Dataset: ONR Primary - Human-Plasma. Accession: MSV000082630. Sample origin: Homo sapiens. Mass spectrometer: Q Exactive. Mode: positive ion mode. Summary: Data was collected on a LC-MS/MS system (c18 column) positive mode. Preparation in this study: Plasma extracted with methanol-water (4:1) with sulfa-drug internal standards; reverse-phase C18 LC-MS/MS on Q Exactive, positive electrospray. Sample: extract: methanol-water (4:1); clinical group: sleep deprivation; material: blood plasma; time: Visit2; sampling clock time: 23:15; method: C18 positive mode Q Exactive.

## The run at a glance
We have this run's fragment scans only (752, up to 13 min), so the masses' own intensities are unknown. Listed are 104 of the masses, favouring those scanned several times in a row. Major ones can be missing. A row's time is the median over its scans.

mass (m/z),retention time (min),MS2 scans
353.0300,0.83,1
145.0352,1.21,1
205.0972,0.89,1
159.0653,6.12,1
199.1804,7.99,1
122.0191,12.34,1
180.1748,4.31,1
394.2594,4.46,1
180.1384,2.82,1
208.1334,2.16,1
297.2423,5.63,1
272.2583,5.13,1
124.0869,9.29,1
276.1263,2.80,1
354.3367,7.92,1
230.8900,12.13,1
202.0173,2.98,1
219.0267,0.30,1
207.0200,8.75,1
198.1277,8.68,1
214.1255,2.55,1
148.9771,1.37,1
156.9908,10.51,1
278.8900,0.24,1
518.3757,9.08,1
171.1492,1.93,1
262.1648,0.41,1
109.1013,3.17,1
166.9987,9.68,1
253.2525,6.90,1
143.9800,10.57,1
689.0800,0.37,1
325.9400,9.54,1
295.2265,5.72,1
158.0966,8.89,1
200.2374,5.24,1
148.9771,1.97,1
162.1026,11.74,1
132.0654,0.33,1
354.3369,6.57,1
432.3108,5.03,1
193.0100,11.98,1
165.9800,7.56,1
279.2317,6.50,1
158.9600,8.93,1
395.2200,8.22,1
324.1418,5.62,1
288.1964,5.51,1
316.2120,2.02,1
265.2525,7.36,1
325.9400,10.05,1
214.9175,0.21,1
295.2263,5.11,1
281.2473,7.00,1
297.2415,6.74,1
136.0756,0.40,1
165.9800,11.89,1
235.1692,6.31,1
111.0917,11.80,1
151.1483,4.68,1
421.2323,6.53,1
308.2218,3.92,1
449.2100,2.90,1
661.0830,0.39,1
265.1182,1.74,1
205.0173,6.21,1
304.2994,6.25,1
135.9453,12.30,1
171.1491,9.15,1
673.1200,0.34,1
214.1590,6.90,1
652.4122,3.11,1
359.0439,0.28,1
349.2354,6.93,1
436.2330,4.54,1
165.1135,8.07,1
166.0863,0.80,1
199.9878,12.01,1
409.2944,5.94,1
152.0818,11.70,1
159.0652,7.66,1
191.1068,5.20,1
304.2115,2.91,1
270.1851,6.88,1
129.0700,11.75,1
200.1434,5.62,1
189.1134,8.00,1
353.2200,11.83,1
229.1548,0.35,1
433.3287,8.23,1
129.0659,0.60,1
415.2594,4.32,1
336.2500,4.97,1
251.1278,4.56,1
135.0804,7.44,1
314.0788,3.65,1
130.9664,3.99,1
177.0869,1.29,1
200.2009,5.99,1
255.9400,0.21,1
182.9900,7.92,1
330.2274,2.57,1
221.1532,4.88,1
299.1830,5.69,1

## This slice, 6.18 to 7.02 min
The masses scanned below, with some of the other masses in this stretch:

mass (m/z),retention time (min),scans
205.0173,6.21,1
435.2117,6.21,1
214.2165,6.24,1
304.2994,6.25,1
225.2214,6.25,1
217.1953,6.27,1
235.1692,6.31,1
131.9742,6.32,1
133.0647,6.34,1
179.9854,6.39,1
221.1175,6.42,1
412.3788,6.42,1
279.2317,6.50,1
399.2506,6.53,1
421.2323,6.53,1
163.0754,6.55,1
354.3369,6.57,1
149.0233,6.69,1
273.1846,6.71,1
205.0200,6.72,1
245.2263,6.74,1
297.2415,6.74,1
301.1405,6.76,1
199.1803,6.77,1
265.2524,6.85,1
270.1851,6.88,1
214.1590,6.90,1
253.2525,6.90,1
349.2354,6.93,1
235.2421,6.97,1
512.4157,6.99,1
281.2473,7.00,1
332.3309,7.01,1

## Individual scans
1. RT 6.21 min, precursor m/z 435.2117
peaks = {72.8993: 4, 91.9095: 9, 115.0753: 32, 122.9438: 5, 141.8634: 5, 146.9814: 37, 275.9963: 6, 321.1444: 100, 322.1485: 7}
Likely formula C18H37O8P ([M+Na]+, ion C18H37NaO8P+). Estimated probability 0.95. Likely class: Organic phosphoric acids and derivatives.
Peak assignments: 321.1444 C12H27NaO6P+ | 146.9814 C2H5NaO4P+ | 115.0753 C6H11O2+
Possible structures for C18H37O8P [M+Na]+ (probability): bis(2-butoxyethyl) 2-(4-oxobutoxy)ethyl phosphate, CCCCOCCOP(=O)(OCCOCCCC)OCCOCCCC=O (0.11) | CCCCOCCOP(=O)(OCCOCCCC)OCCOC(=O)CCC (in silico) (0.08) | CCCCOCCOP(=O)(OCCOCCCC)OCCOC(=O)C(C)C (in silico) (0.03) | not listed (0.78)

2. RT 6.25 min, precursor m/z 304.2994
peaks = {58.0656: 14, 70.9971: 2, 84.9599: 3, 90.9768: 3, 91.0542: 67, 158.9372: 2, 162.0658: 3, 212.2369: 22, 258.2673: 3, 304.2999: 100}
[M]+ of C21H38N: Benzododecinium, CCCCCCCCCCCC[N+](C)(C)Cc1ccccc1, or an isomer much like it. Estimated probability 0.95.
Peak assignments: 304.2999 C21H38N+ precursor | 212.2369 C14H30N+ (C7H8 lost) | 91.0542 C7H7+ | 58.0656 C3H8N+

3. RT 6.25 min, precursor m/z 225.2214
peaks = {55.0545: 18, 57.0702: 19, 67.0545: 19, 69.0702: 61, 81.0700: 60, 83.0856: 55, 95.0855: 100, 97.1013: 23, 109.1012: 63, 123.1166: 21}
Ion formula C15H29O+; adduct and structure open. Estimated probability 1.00.
Peak assignments: 123.1166 C9H15+ | 109.1012 C8H13+ | 97.1013 C7H13+ | 95.0855 C7H11+ | 83.0856 C6H11+ | 81.0700 C6H9+ | 69.0702 C5H9+ | 67.0545 C5H7+ | 57.0702 C4H9+ | 55.0545 C4H7+

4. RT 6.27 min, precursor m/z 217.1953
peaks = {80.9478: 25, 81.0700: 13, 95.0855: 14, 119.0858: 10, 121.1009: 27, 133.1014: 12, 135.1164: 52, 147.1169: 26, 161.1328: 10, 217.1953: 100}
Ion formula C16H25+; adduct and structure open. Estimated probability 1.00.
Peak assignments: 217.1953 C16H25+ precursor | 161.1328 C12H17+ (C4H8 lost) | 147.1169 C11H15+ (C5H10 lost) | 135.1164 C10H15+ (C6H10 lost) | 133.1014 C10H13+ (C6H12 lost) | 121.1009 C9H13+ (C7H12 lost) | 119.0858 C9H11+ (C7H14 lost) | 95.0855 C7H11+ | 81.0700 C6H9+

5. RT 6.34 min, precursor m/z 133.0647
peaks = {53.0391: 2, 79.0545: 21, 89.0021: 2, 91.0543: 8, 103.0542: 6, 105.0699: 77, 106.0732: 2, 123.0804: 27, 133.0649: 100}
Ion formula C9H9O+; adduct and structure open. Estimated probability 1.00.
Peak assignments: 133.0649 C9H9O+ precursor | 105.0699 C8H9+ (CO lost) | 103.0542 C8H7+ (CH2O lost) | 91.0543 C7H7+ (C2H2O lost) | 79.0545 C6H7+ (C3H2O lost)

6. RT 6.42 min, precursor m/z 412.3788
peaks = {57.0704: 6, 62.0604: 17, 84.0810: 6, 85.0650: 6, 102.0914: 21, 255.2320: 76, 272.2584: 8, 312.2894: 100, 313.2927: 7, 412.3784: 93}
Likely formula C25H49NO3 ([M+H]+, ion C25H50NO3+). Estimated probability 0.88. Likely class: Fatty Acyls.
Peak assignments: 412.3784 C25H50NO3+ precursor | 312.2894 C19H38NO2+ | 272.2584 C16H34NO2+ | 255.2320 C16H31O2+ | 102.0914 C5H12NO+ | 85.0650 C5H9O+ | 84.0810 C5H10N+ | 62.0604 C2H8NO+ | 57.0704 C4H9+
Possible structures for C25H49NO3 [M+H]+ (probability): CCCCCCCCCCCCCC(=O)OCCN1C(C)(C)CC(O)CC1(C)C (in silico) (0.18) | not listed (0.82)

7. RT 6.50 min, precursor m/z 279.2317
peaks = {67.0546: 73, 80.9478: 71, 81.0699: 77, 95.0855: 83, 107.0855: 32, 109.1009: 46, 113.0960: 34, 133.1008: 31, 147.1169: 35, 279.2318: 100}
Ion formula C18H31O2+; adduct and structure open. Estimated probability 1.00. Likely class: Fatty Acyls.
Peak assignments: 279.2318 C18H31O2+ precursor | 147.1169 C11H15+ | 133.1008 C10H13+ | 113.0960 C7H13O+ | 109.1009 C8H13+ | 107.0855 C8H11+ | 95.0855 C7H11+ | 81.0699 C6H9+ | 67.0546 C5H7+

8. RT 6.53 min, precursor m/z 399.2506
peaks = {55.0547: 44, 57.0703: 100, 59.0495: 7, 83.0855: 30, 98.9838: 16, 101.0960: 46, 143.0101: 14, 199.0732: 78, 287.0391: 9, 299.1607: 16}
Ion formula C18H40O7P+; adduct and structure open. Estimated probability 1.00. Likely class: Organic phosphoric acids and derivatives.
Peak assignments: 299.1607 C12H28O6P+ | 199.0732 C6H16O5P+ | 143.0101 C2H8O5P+ | 101.0960 C6H13O+ | 98.9838 H4O4P+ | 83.0855 C6H11+ | 59.0495 C3H7O+ | 57.0703 C4H9+ | 55.0547 C4H7+

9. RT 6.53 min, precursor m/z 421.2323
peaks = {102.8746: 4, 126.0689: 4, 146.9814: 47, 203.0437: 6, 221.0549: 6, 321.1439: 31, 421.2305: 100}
Likely formula C18H39O7P ([M+Na]+, ion C18H39NaO7P+). Estimated probability 1.00. Likely class: Organic phosphoric acids and derivatives.
Peak assignments: 421.2305 C18H39NaO7P+ precursor | 321.1439 C12H27NaO6P+ | 221.0549 C6H15NaO5P+ | 203.0437 C6H13NaO4P+ | 146.9814 C2H5NaO4P+
Possible structures for C18H39O7P [M+Na]+ (probability): Tri(butoxyethyl)phosphate, CCCCOCCOP(=O)(OCCOCCCC)OCCOCCCC (0.17) | not listed (0.83)

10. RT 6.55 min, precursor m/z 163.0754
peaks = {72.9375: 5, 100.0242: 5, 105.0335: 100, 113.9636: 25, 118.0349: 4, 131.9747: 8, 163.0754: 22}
Ion formula C10H11O2+; adduct and structure open. Estimated probability 0.92.
Peak assignments: 163.0754 C10H11O2+ precursor | 105.0335 C7H5O+ (C3H6O lost)

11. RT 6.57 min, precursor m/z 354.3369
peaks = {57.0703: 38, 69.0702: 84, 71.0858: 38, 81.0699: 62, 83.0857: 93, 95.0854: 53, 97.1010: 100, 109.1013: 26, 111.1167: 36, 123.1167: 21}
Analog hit: FA 22:1 amide | [M+H]+ | delta +15.9949 | +O. 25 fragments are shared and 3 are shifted. Ion C22H44NO2+, neutral C22H43NO2. Likely change: an extra oxygen (hydroxylated or oxidized form). Treat the relationship as a lead only.
Peak assignments: 123.1167 C9H15+ | 111.1167 C8H15+ | 109.1013 C8H13+ | 97.1010 C7H13+ | 95.0854 C7H11+ | 83.0857 C6H11+ | 81.0699 C6H9+ | 71.0858 C5H11+ | 69.0702 C5H9+ | 57.0703 C4H9+

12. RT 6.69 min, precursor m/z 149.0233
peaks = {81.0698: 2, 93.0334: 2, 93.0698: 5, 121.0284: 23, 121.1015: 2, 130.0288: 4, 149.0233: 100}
Ion formula C8H5O3+; adduct and structure open. Estimated probability 1.00.
Peak assignments: 149.0233 C8H5O3+ precursor | 121.0284 C7H5O2+ (CO lost) | 93.0334 C6H5O+ (C2O2 lost)

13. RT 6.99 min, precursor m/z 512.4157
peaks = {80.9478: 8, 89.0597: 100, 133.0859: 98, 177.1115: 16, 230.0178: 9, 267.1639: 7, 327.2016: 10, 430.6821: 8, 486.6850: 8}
Likely formula C26H54O8 ([M+NH4]+, ion C26H58NO8+). Estimated probability 0.95. Likely class: Organooxygen compounds.
Peak assignments: 327.2016 C14H31O8+ | 177.1115 C8H17O4+ | 133.0859 C6H13O3+ | 89.0597 C4H9O2+

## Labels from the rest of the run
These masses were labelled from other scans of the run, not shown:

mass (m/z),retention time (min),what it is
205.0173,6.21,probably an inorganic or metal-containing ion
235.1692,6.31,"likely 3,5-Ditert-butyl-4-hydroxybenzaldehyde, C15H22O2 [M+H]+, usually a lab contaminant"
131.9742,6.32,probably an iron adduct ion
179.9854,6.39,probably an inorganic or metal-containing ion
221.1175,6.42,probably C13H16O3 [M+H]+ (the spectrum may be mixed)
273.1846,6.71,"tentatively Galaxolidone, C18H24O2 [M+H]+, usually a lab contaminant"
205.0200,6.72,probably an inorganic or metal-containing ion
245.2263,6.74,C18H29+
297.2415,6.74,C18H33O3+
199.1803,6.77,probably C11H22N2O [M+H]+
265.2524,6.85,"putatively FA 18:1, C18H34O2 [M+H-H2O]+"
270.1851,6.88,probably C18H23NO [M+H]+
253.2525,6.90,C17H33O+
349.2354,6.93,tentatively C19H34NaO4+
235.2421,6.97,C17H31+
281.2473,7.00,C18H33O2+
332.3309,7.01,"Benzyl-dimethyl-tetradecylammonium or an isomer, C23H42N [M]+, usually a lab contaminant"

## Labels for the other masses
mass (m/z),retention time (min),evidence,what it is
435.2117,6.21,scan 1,probably C18H37O8P [M+Na]+
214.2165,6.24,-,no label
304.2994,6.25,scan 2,"Benzododecinium or an isomer, C21H38N [M]+, usually a lab contaminant"
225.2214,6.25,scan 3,C15H29O+
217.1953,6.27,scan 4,C16H25+
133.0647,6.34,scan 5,C9H9O+
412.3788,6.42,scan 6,probably C25H49NO3 [M+H]+
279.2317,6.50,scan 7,C18H31O2+
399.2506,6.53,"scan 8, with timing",probably [M+H]+ of the molecule that gives 421.2323 (C18H39O7P)
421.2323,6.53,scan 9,probably C18H39O7P [M+Na]+
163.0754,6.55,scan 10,C10H11O2+
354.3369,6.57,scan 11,probably C22H43NO2 [M+H]+
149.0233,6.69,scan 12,C8H5O3+
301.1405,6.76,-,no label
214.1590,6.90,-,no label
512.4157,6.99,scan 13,probably C26H54O8 [M+NH4]+

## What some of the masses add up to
- At 6.53 min, 2 masses probably come from one molecule, C18H39O7P: 421.2323 [M+Na]+ and 399.2506 [M+H]+.